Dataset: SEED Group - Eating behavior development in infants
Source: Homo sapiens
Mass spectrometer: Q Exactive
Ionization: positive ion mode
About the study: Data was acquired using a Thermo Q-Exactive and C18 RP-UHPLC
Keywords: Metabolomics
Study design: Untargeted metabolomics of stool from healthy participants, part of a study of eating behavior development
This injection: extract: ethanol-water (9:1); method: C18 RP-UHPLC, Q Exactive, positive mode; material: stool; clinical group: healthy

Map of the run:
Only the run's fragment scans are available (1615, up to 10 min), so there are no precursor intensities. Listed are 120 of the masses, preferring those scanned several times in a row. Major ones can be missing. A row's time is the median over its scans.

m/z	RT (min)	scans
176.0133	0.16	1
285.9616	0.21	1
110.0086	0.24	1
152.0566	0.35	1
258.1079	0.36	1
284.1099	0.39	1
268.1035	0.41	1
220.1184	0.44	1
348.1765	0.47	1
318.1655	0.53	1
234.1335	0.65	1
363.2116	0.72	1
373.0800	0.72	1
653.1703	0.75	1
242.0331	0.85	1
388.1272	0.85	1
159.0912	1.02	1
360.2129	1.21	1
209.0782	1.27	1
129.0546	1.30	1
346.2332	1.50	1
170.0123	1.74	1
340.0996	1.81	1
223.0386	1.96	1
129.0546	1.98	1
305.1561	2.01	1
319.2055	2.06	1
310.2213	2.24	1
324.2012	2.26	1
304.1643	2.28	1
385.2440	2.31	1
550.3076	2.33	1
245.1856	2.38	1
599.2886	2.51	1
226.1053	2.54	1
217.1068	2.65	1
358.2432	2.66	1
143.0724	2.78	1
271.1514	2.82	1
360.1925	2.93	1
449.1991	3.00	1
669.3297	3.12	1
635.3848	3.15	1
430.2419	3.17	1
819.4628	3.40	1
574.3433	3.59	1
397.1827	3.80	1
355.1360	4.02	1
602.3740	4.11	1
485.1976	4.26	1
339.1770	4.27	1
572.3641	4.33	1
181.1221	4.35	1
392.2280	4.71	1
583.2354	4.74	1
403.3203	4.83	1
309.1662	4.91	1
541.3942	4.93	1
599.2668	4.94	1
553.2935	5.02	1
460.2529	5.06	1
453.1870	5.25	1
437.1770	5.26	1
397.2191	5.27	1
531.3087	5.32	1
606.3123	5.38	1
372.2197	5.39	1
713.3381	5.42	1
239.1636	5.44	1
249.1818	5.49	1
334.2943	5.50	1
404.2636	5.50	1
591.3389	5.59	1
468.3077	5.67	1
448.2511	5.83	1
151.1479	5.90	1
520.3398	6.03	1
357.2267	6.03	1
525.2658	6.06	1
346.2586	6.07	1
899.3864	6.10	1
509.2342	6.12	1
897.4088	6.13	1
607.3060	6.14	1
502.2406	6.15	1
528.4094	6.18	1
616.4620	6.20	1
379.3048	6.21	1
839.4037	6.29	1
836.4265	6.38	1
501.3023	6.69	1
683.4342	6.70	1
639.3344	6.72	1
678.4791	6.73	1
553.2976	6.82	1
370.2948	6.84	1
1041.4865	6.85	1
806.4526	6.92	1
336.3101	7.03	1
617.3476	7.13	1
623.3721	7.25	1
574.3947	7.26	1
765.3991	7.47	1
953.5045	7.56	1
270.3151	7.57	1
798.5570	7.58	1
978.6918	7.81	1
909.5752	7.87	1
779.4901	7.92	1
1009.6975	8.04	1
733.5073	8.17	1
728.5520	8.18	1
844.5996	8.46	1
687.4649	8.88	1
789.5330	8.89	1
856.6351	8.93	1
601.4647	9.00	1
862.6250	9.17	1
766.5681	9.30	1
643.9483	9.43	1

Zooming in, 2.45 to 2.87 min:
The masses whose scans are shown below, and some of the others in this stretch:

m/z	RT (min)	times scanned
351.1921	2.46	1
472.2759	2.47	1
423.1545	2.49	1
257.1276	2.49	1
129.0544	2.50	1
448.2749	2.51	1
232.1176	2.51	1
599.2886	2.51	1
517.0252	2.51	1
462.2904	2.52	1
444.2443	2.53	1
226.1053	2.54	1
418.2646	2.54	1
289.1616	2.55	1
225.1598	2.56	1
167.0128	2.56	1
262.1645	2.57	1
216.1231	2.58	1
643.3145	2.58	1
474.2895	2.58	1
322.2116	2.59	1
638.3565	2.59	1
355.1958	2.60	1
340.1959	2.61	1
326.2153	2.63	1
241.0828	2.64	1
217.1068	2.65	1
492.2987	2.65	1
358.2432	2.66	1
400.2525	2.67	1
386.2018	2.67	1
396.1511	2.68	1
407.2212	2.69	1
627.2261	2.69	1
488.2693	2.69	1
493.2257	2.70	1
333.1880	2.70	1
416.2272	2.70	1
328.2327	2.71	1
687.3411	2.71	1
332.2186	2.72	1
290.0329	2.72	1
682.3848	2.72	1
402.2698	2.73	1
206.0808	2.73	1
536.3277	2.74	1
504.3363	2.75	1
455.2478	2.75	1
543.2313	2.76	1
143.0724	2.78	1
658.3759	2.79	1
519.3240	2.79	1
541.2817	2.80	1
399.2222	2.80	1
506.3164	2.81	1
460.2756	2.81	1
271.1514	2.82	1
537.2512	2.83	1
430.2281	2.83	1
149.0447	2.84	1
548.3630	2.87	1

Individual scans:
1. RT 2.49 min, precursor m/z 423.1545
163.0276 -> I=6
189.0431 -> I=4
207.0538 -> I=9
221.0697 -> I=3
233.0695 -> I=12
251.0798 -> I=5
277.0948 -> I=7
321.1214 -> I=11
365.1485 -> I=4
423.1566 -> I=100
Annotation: Reads as metal adduct ion.

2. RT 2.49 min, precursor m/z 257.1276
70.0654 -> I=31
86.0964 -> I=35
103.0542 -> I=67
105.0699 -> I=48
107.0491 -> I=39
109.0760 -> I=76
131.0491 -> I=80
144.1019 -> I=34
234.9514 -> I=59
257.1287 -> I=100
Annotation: Tentative composition C15H17N2O2+. Possibly formed in the source.
Fragment ions: 257.1287 C15H17N2O2+ (precursor); 131.0491 C9H7O+; 109.0760 C6H9N2+; 107.0491 C7H7O+; 105.0699 C8H9+; 103.0542 C8H7+; 86.0964 C5H12N+; 70.0654 C4H8N+

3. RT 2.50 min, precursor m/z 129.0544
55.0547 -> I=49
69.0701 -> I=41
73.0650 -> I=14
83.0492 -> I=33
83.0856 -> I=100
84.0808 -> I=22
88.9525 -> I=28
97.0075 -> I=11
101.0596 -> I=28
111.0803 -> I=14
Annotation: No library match. No confident formula. Neutral losses: CO to 101.0596, CH2O2 to 83.0492, C2H2O3 to 55.0547. Small ions: 101.0596 C5H9O2+, 83.0492 C5H7O+, 73.0650 C4H9O+, 69.0701 C5H9+, 55.0547 C4H7+.

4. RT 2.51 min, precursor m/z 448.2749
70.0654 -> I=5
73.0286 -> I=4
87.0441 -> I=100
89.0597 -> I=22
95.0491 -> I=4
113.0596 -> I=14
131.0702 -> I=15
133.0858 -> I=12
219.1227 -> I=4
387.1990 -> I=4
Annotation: Tentative composition C18H42NO11+.
Fragment ions: 219.1227 C10H19O5+; 131.0702 C6H11O3+; 113.0596 C6H9O2+; 95.0491 C6H7O+; 89.0597 C4H9O2+; 87.0441 C4H7O2+; 73.0286 C3H5O2+

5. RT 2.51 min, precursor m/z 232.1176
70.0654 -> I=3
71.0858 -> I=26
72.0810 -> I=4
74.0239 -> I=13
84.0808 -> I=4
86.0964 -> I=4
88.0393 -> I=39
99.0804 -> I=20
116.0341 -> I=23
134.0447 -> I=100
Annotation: [M+H]+ of Asp-C6:0 (C10H17NO5); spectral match. CCCCCC(=O)NC(CC(=O)O)C(=O)O.
Fragment ions: 134.0447 C4H8NO4+ (C6H10O lost); 116.0341 C4H6NO3+; 99.0804 C6H11O+; 88.0393 C3H6NO2+; 86.0964 C5H12N+; 84.0808 C5H10N+; 74.0239 C2H4NO2+; 72.0810 C4H10N+; 71.0858 C5H11+; 70.0654 C4H8N+

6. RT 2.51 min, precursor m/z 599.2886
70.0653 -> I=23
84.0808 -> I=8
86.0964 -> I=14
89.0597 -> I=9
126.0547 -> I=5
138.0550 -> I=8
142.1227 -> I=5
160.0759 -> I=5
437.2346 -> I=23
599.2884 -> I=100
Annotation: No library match. No confident formula. Neutral losses: C6H10O5 to 437.2346. Small ions: 142.1227 C8H16NO+, 138.0550 C7H8NO2+, 126.0547 C6H8NO2+, 89.0597 C4H9O2+, 86.0964 C5H12N+, 84.0808 C5H10N+, 70.0653 C4H8N+.

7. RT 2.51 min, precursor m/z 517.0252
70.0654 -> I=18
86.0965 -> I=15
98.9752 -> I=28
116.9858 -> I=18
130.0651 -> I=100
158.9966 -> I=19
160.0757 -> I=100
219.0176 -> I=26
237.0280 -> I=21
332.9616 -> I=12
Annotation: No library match. No confident formula. Small ions: 130.0651 C9H8N+, 86.0965 C5H12N+, 70.0654 C4H8N+.

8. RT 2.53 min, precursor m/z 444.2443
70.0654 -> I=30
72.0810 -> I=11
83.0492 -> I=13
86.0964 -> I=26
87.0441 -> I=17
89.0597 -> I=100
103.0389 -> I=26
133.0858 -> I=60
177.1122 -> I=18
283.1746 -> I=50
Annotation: Tentative composition C18H38NO11+.
Fragment ions: 283.1746 C12H27O7+; 177.1122 C8H17O4+; 103.0389 C4H7O3+; 89.0597 C4H9O2+; 87.0441 C4H7O2+; 83.0492 C5H7O+

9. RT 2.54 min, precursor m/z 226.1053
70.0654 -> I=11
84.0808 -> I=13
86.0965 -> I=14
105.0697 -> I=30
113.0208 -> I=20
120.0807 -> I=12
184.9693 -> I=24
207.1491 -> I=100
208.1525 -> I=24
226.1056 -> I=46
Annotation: Tentative composition C9H17NNaO4+. Another ion of the same compound would help confirm this.

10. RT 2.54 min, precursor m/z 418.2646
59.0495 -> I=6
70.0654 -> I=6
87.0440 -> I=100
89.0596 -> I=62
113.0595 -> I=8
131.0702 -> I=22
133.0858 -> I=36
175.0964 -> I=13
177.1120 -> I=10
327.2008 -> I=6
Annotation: Ion C17H40NO10+, likely [M+NH4]+ of C17H36O10; structure open.
Fragment ions: 327.2008 C14H31O8+ (C3H9NO2 lost); 177.1120 C8H17O4+; 175.0964 C8H15O4+; 131.0702 C6H11O3+; 113.0595 C6H9O2+; 89.0596 C4H9O2+; 87.0440 C4H7O2+; 59.0495 C3H7O+

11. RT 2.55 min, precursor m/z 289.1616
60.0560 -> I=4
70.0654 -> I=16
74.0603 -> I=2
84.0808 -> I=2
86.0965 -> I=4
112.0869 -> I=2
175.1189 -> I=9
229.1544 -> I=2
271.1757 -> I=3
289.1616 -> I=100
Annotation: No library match. Tentative formulas, best first: C10H21N6O4+, score 0.47. Small ions: 112.0869 C5H10N3+, 86.0965 C5H12N+, 84.0808 C5H10N+, 74.0603 C3H8NO+, 70.0654 C4H8N+.

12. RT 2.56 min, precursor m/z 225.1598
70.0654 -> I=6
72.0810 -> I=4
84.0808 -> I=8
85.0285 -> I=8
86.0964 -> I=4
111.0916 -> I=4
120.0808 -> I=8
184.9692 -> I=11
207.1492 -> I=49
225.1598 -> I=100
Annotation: Tentative composition C12H21N2O2+.
Fragment ions: 225.1598 C12H21N2O2+ (precursor); 207.1492 C12H19N2O+ (H2O lost); 120.0808 C8H10N+; 111.0916 C6H11N2+; 86.0964 C5H12N+; 85.0285 C4H5O2+; 84.0808 C5H10N+; 72.0810 C4H10N+; 70.0654 C4H8N+

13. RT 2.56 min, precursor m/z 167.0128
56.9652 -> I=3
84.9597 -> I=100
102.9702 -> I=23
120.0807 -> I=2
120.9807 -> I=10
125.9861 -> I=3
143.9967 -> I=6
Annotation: Reads as inorganic or metal-containing ion.

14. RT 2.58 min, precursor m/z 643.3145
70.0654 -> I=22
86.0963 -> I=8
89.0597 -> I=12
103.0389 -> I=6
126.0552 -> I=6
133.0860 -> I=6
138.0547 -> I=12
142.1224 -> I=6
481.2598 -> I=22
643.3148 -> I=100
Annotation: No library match. No confident formula. Small ions: 142.1224 C8H16NO+, 138.0547 C7H8NO2+, 126.0552 C6H8NO2+, 103.0389 C4H7O3+, 89.0597 C4H9O2+, 86.0963 C5H12N+, 70.0654 C4H8N+.

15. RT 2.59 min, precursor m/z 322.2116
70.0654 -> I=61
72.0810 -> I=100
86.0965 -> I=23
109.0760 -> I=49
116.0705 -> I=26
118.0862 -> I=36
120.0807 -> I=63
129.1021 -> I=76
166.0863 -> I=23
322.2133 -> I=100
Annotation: Tentative composition C17H28N3O3+.
Fragment ions: 322.2133 C17H28N3O3+ (precursor); 166.0863 C9H12NO2+; 129.1021 C6H13N2O+; 120.0807 C8H10N+; 118.0862 C5H12NO2+; 116.0705 C5H10NO2+; 109.0760 C6H9N2+; 86.0965 C5H12N+; 72.0810 C4H10N+; 70.0654 C4H8N+

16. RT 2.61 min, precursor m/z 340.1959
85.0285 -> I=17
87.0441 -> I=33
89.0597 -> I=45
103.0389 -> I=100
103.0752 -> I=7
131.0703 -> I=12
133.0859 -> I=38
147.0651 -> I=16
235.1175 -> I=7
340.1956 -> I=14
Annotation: Tentatively 1,4,7,10,13,16,19-heptaoxacyclohenicosan-2-one, O=C1COCCOCCOCCOCCOCCOCCO1 (C14H26O8, [M+NH4]+).
Structure candidates for C14H26O8 [M+NH4]+, most likely first: 1,4,7,10,13,16,19-heptaoxacyclohenicosan-2-one, O=C1COCCOCCOCCOCCOCCOCCO1, p=0.63; other, p=0.37
Fragment ions: 340.1956 C14H30NO8+ (precursor); 235.1175 C10H19O6+; 147.0651 C6H11O4+; 131.0703 C6H11O3+; 103.0752 C5H11O2+; 103.0389 C4H7O3+; 89.0597 C4H9O2+; 87.0441 C4H7O2+; 85.0285 C4H5O2+

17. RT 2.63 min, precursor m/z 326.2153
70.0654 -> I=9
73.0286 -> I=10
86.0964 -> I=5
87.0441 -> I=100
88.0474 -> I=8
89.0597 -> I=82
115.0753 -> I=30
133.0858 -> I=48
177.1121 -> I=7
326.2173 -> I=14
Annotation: Ion C14H32NO7+, likely [M+NH4]+ of C14H28O7; structure open.
Structure candidates, most likely first: 21-Crown-7, C1COCCOCCOCCOCCOCCOCCO1 as [M+NH4]+, p=0.45; C=COCCOCCOCCOCCOCCOCCO as [M+NH4]+, p=0.12; 2-methyl-1,3,6,9,12,15,18-heptaoxacycloicosane, CC1OCCOCCOCCOCCOCCOCCO1 as [M+NH4]+, p=0.07; NCCOCCOCCOCCOCCOCCOCCO as [M+H]+, p=0.03; other, p=0.33
Fragment ions: 326.2173 C14H32NO7+ (precursor); 177.1121 C8H17O4+; 115.0753 C6H11O2+; 89.0597 C4H9O2+; 87.0441 C4H7O2+; 73.0286 C3H5O2+

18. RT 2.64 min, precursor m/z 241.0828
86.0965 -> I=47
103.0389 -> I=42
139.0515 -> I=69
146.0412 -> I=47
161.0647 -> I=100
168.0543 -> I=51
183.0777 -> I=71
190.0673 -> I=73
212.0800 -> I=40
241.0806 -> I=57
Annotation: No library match. No confident formula. Small ions: 103.0389 C4H7O3+.

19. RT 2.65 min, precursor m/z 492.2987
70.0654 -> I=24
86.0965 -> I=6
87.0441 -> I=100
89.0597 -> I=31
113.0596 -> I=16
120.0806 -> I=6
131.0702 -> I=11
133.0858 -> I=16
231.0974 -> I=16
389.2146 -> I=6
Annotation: Tentative composition C20H46NO12+. Class: Organooxygen compounds.
Fragment ions: 131.0702 C6H11O3+; 113.0596 C6H9O2+; 89.0597 C4H9O2+; 87.0441 C4H7O2+

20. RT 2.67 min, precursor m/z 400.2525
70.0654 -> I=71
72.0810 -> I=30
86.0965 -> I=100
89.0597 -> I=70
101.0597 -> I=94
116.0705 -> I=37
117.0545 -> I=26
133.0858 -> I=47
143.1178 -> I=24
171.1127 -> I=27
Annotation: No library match. Tentative formulas, best first: C17H38NO9+, score 0.12. Small ions: 171.1127 C8H15N2O2+, 143.1178 C7H15N2O+, 117.0545 C5H9O3+, 116.0705 C5H10NO2+, 101.0597 C5H9O2+, 89.0597 C4H9O2+, 86.0965 C5H12N+, 72.0810 C4H10N+, 70.0654 C4H8N+.

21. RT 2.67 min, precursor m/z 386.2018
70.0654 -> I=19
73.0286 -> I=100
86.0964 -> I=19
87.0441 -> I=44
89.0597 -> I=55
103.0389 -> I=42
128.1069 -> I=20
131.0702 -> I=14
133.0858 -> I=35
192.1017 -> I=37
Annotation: Ion formula C15H32NO10+; adduct and structure open.
Fragment ions: 192.1017 C11H14NO2+; 131.0702 C6H11O3+; 103.0389 C4H7O3+; 89.0597 C4H9O2+; 87.0441 C4H7O2+; 73.0286 C3H5O2+

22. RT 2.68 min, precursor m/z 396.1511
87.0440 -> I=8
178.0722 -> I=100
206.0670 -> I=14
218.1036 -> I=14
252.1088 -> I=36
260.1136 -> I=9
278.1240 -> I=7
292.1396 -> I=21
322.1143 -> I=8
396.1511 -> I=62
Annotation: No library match. No confident formula. Small ions: 87.0440 C4H7O2+.

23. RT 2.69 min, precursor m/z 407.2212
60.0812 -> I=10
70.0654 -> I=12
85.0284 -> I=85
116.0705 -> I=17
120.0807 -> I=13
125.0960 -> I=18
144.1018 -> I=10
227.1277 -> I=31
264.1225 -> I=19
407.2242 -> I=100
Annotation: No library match. No confident formula. Small ions: 144.1018 C7H14NO2+, 125.0960 C8H13O+, 120.0807 C8H10N+, 116.0705 C5H10NO2+, 85.0284 C4H5O2+, 70.0654 C4H8N+, 60.0812 C3H10N+.

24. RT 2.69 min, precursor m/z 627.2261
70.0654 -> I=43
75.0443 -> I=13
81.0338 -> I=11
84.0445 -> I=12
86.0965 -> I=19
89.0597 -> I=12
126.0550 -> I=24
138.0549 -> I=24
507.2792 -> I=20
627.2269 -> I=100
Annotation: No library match. Tentative formulas, best first: C24H39N2O17+, score 0.12. Small ions: 138.0549 C7H8NO2+, 126.0550 C6H8NO2+, 89.0597 C4H9O2+, 86.0965 C5H12N+, 84.0445 C4H6NO+, 81.0338 C5H5O+, 75.0443 C3H7O2+, 70.0654 C4H8N+.

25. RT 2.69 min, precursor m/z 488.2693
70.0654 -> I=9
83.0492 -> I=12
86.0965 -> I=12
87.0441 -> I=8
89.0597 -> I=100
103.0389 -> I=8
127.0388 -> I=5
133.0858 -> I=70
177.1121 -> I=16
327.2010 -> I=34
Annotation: Ion C20H42NO12+, likely [M+NH4]+ of C20H38O12; structure open.
Fragment ions: 327.2010 C14H31O8+; 177.1121 C8H17O4+; 127.0388 C6H7O3+; 103.0389 C4H7O3+; 89.0597 C4H9O2+; 87.0441 C4H7O2+; 83.0492 C5H7O+

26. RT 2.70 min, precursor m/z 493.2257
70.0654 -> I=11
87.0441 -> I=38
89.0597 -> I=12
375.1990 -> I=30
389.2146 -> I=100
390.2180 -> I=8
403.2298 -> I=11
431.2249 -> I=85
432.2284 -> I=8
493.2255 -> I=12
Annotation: Comes out with scan 25, and the two masses fit one molecule, C20H38O12, as [M+NH4]+ there and [M+Na]+ here. Without that clue: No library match. Tentative formulas, best first: C27H33N4O3S+, score 0.24. Small ions: 89.0597 C4H9O2+, 87.0441 C4H7O2+, 70.0654 C4H8N+.

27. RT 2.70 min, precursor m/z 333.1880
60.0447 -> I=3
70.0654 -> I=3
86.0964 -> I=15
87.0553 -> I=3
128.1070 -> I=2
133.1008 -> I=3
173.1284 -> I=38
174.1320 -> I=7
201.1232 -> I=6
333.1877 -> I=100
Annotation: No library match. No confident formula. Small ions: 173.1284 C8H17N2O2+, 128.1070 C7H14NO+, 87.0553 C3H7N2O+, 86.0964 C5H12N+, 70.0654 C4H8N+, 60.0447 C2H6NO+.

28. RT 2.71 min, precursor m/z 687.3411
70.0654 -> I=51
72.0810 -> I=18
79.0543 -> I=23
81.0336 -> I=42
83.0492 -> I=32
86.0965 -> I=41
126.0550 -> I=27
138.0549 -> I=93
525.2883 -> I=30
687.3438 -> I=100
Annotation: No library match. No confident formula. Neutral losses: C6H10O5 to 525.2883. Small ions: 138.0549 C7H8NO2+, 126.0550 C6H8NO2+, 86.0965 C5H12N+, 83.0492 C5H7O+, 81.0336 C5H5O+, 79.0543 C6H7+, 72.0810 C4H10N+, 70.0654 C4H8N+.

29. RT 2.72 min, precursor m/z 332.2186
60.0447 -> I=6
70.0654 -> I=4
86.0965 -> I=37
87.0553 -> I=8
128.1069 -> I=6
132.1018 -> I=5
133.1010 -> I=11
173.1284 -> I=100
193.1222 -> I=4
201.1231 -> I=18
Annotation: Ion C15H30N3O5+, likely [M+H]+ of C15H29N3O5; structure open.
Structure candidates for C15H29N3O5 [M+H]+, most likely first: Ser-Ile-Ile, CCC(C)C(NC(=O)C(NC(=O)C(N)CO)C(C)CC)C(=O)O, p=0.16; Ser-Ile-Leu, CCC(C)C(NC(=O)C(N)CO)C(=O)NC(CC(C)C)C(=O)O, p=0.10; Ser-Leu-Leu, CC(C)CC(NC(=O)C(CC(C)C)NC(=O)C(N)CO)C(=O)O, p=0.04; Ser-Leu-Ile, CCC(C)C(NC(=O)C(CC(C)C)NC(=O)C(N)CO)C(=O)O, p=0.04; other, p=0.66
Fragment ions: 201.1231 C9H17N2O3+; 173.1284 C8H17N2O2+; 132.1018 C6H14NO2+; 128.1069 C7H14NO+; 87.0553 C3H7N2O+; 86.0965 C5H12N+; 70.0654 C4H8N+; 60.0447 C2H6NO+

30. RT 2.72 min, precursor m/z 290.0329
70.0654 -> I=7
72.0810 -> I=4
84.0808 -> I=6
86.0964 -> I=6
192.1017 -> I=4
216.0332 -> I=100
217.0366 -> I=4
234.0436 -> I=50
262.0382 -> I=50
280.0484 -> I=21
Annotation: Probably not a sample metabolite as such: calcium adduct ion, CaC12H12NO5+.

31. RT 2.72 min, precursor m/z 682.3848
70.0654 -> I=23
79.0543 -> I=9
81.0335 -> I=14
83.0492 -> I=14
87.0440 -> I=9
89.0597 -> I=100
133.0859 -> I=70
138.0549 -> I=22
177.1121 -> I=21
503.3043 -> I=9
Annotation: Ion formula C28H60NO17+; adduct and structure open. Class: Organooxygen compounds. A better scan would help confirm this.
Fragment ions: 503.3043 C22H47O12+; 177.1121 C8H17O4+; 89.0597 C4H9O2+; 87.0440 C4H7O2+; 83.0492 C5H7O+; 81.0335 C5H5O+; 79.0543 C6H7+

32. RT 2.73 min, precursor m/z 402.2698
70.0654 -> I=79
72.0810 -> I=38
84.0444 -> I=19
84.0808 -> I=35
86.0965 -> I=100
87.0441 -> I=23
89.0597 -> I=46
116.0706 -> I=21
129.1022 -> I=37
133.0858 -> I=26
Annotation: Tentative composition C17H40NO9+. A better scan would help confirm this.
Fragment ions: 89.0597 C4H9O2+; 87.0441 C4H7O2+

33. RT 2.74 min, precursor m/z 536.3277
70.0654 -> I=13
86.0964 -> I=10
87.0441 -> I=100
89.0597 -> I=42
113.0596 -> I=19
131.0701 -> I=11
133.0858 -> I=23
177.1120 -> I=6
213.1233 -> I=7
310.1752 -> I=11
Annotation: Ion C22H50NO13+, likely [M+NH4]+ of C22H46O13; structure open.
Fragment ions: 177.1120 C8H17O4+; 131.0701 C6H11O3+; 113.0596 C6H9O2+; 89.0597 C4H9O2+; 87.0441 C4H7O2+

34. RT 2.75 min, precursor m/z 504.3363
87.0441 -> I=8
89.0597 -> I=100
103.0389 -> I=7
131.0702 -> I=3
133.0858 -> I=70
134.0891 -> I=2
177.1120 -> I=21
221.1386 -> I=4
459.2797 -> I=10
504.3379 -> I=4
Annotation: Tentatively CCOCCOCCOCCOCCOCCOCCOCCOCCOCCOCCO (C22H46O11, [M+NH4]+). Class: Organooxygen compounds.
Structure candidates for C22H46O11 [M+NH4]+, most likely first: CCOCCOCCOCCOCCOCCOCCOCCOCCOCCOCCO, p=0.64; OCCOCCOCCOCCOCCCCOCCOCCOCCOCCOCCO, p=0.03; other, p=0.33
Fragment ions: 504.3379 C22H50NO11+ (precursor); 459.2797 C20H43O11+ (C2H7N lost); 177.1120 C8H17O4+; 103.0389 C4H7O3+; 89.0597 C4H9O2+; 87.0441 C4H7O2+

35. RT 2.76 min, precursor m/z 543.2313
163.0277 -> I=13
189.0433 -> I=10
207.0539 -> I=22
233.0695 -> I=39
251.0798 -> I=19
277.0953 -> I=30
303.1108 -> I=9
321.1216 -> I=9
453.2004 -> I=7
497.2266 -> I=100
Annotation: Tentative composition C26H36N2NaO9+. Another ion of the same compound would help confirm this.
Fragment ions: 497.2266 C25H34N2NaO7+ (CH2O2 lost); 321.1216 C17H18N2NaO3+; 303.1108 C17H16N2NaO2+; 277.0953 C15H14N2NaO2+; 251.0798 C13H12N2NaO2+

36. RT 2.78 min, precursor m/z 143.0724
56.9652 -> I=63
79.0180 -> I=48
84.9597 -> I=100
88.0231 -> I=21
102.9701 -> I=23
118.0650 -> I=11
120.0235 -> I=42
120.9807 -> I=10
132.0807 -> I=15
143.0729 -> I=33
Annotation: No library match. No confident formula.

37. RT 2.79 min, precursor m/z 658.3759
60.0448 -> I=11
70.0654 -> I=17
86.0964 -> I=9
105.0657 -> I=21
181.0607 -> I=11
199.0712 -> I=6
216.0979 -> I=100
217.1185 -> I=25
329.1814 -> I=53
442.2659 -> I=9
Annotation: Ion C29H52N7O10+, likely [M+H]+ of C29H51N7O10; structure open. Class: Polypeptides.
Fragment ions: 216.0979 C8H14N3O4+; 199.0712 C8H11N2O4+; 181.0607 C8H9N2O3+; 105.0657 C3H9N2O2+; 86.0964 C5H12N+; 70.0654 C4H8N+; 60.0448 C2H6NO+

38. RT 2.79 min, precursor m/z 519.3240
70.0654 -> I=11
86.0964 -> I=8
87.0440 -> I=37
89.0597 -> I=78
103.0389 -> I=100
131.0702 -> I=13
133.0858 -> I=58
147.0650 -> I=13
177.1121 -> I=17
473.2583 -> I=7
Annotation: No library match. No confident formula. Small ions: 131.0702 C6H11O3+, 103.0389 C4H7O3+, 89.0597 C4H9O2+, 87.0440 C4H7O2+, 86.0964 C5H12N+, 70.0654 C4H8N+.

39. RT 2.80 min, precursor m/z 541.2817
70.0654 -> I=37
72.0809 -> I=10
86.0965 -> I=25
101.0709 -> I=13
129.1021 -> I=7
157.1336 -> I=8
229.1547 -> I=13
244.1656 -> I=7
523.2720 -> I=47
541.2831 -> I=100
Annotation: Elutes with scan 33, and the two masses fit one molecule, C22H46O13, as [M+NH4]+ there and [M+Na]+ here. From this scan alone: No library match. Tentative formulas, best first: C20H41N6O11+, score 0.20. Neutral losses: H2O to 523.2720. Small ions: 157.1336 C8H17N2O+, 129.1021 C6H13N2O+, 101.0709 C4H9N2O+, 86.0965 C5H12N+, 72.0809 C4H10N+, 70.0654 C4H8N+.

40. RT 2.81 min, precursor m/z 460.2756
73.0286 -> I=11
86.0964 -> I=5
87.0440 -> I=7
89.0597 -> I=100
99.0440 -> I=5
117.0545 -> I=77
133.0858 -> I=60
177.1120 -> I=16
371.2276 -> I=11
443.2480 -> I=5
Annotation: Tentatively O=C(O)CCOCCOCCOCCOCCOCCOCCOCCOCCO (C19H38O11, [M+NH4]+).
Structure candidates for C19H38O11 [M+NH4]+, most likely first: O=C(O)CCOCCOCCOCCOCCOCCOCCOCCOCCO, p=0.53; other, p=0.47
Fragment ions: 443.2480 C19H39O11+ (NH3 lost); 371.2276 C16H35O9+ (C3H7NO2 lost); 177.1120 C8H17O4+; 117.0545 C5H9O3+; 99.0440 C5H7O2+; 89.0597 C4H9O2+; 87.0440 C4H7O2+; 73.0286 C3H5O2+

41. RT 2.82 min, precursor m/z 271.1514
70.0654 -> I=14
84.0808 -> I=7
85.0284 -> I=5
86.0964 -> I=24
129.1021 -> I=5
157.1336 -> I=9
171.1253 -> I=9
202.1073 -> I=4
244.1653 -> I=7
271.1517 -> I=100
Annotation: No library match. No confident formula. Small ions: 129.1021 C6H13N2O+, 86.0964 C5H12N+, 84.0808 C5H10N+, 70.0654 C4H8N+.

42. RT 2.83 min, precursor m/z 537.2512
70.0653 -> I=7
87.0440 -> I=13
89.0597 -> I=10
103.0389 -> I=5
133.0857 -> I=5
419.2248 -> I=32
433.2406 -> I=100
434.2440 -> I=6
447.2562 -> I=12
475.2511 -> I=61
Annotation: Ion C22H42NaO13+, likely [M+Na]+ of C22H42O13; structure open. Another ion of the same compound would help confirm this.
Fragment ions: 475.2511 C21H40NaO10+ (CH2O3 lost); 447.2562 C20H40NaO9+ (C2H2O4 lost); 433.2406 C19H38NaO9+; 419.2248 C18H36NaO9+; 103.0389 C4H7O3+; 89.0597 C4H9O2+; 87.0440 C4H7O2+

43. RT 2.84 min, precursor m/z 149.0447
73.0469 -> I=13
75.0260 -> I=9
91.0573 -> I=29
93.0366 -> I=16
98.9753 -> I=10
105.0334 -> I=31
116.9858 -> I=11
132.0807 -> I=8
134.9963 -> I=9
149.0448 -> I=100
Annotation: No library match. No confident formula.

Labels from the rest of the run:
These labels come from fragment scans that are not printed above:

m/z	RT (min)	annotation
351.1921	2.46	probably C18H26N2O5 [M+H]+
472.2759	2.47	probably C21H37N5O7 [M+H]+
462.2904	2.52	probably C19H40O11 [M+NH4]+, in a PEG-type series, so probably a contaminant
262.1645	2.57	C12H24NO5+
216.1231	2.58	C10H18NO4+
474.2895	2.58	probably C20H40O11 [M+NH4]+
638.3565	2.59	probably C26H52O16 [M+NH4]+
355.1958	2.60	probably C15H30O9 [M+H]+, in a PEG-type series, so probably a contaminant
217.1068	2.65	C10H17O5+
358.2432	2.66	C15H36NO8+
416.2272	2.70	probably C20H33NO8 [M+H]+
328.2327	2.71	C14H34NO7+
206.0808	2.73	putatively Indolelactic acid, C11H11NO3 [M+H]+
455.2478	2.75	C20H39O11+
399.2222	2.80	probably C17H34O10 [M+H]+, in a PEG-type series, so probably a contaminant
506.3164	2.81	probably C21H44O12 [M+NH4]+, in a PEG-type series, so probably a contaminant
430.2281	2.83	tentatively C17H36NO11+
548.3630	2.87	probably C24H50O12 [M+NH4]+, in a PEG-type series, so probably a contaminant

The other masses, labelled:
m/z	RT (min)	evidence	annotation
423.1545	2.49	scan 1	probably a metal adduct ion
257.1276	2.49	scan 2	tentatively C15H17N2O2+
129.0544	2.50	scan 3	unassigned
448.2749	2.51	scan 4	tentatively C18H42NO11+
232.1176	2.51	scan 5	putatively Asp-C6:0, C10H17NO5 [M+H]+
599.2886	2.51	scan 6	unassigned
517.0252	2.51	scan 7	unassigned
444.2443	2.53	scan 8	tentatively C18H38NO11+
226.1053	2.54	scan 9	tentatively C9H17NNaO4+
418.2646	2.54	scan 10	probably C17H36O10 [M+NH4]+, in a PEG-type series, so probably a contaminant
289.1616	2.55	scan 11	unassigned
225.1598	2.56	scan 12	tentatively C12H21N2O2+
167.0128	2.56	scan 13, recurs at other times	probably an inorganic or metal-containing ion (perhaps background, or a peak's tail)
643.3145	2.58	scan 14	unassigned
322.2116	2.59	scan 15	tentatively C17H28N3O3+
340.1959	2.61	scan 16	tentatively 1,4,7,10,13,16,19-heptaoxacyclohenicosan-2-one, C14H26O8 [M+NH4]+, usually a lab contaminant
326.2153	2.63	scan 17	probably C14H28O7 [M+NH4]+
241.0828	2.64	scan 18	unassigned
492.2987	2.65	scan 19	tentatively C20H46NO12+
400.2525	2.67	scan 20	unassigned
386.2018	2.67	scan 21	C15H32NO10+
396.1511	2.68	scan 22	unassigned
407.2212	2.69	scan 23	unassigned
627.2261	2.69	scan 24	unassigned
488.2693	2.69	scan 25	probably C20H38O12 [M+NH4]+
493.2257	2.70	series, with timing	probably [M+Na]+ of the molecule that gives 488.2693 (C20H38O12)
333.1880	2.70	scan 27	unassigned
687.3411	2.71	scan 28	unassigned
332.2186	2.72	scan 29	probably C15H29N3O5 [M+H]+
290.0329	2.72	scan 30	probably a calcium adduct ion
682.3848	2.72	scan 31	probably C28H60NO17+
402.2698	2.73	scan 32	tentatively C17H40NO9+
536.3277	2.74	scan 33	probably C22H46O13 [M+NH4]+
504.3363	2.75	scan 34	tentatively CCOCCOCCOCCOCCOCCOCCOCCOCCOCCOCCO, C22H46O11 [M+NH4]+, usually a lab contaminant
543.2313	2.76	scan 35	tentatively C26H36N2NaO9+
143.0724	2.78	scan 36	unassigned
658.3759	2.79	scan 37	probably C29H51N7O10 [M+H]+
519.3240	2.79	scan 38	unassigned
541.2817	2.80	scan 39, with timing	probably [M+Na]+ of the molecule that gives 536.3277 (C22H46O13)
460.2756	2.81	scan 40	tentatively O=C(O)CCOCCOCCOCCOCCOCCOCCOCCOCCO, C19H38O11 [M+NH4]+, usually a lab contaminant
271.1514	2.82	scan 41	unassigned
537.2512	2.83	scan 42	probably C22H42O13 [M+Na]+, in a PEG-type series, so probably a contaminant
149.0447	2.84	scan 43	unassigned

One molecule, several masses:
- At 2.69 min, 2 masses probably come from one molecule, C20H38O12: 488.2693 [M+NH4]+ and 493.2257 [M+Na]+.
- At 2.74 min, 2 masses probably come from one molecule, C22H46O13: 536.3277 [M+NH4]+ and 541.2817 [M+Na]+.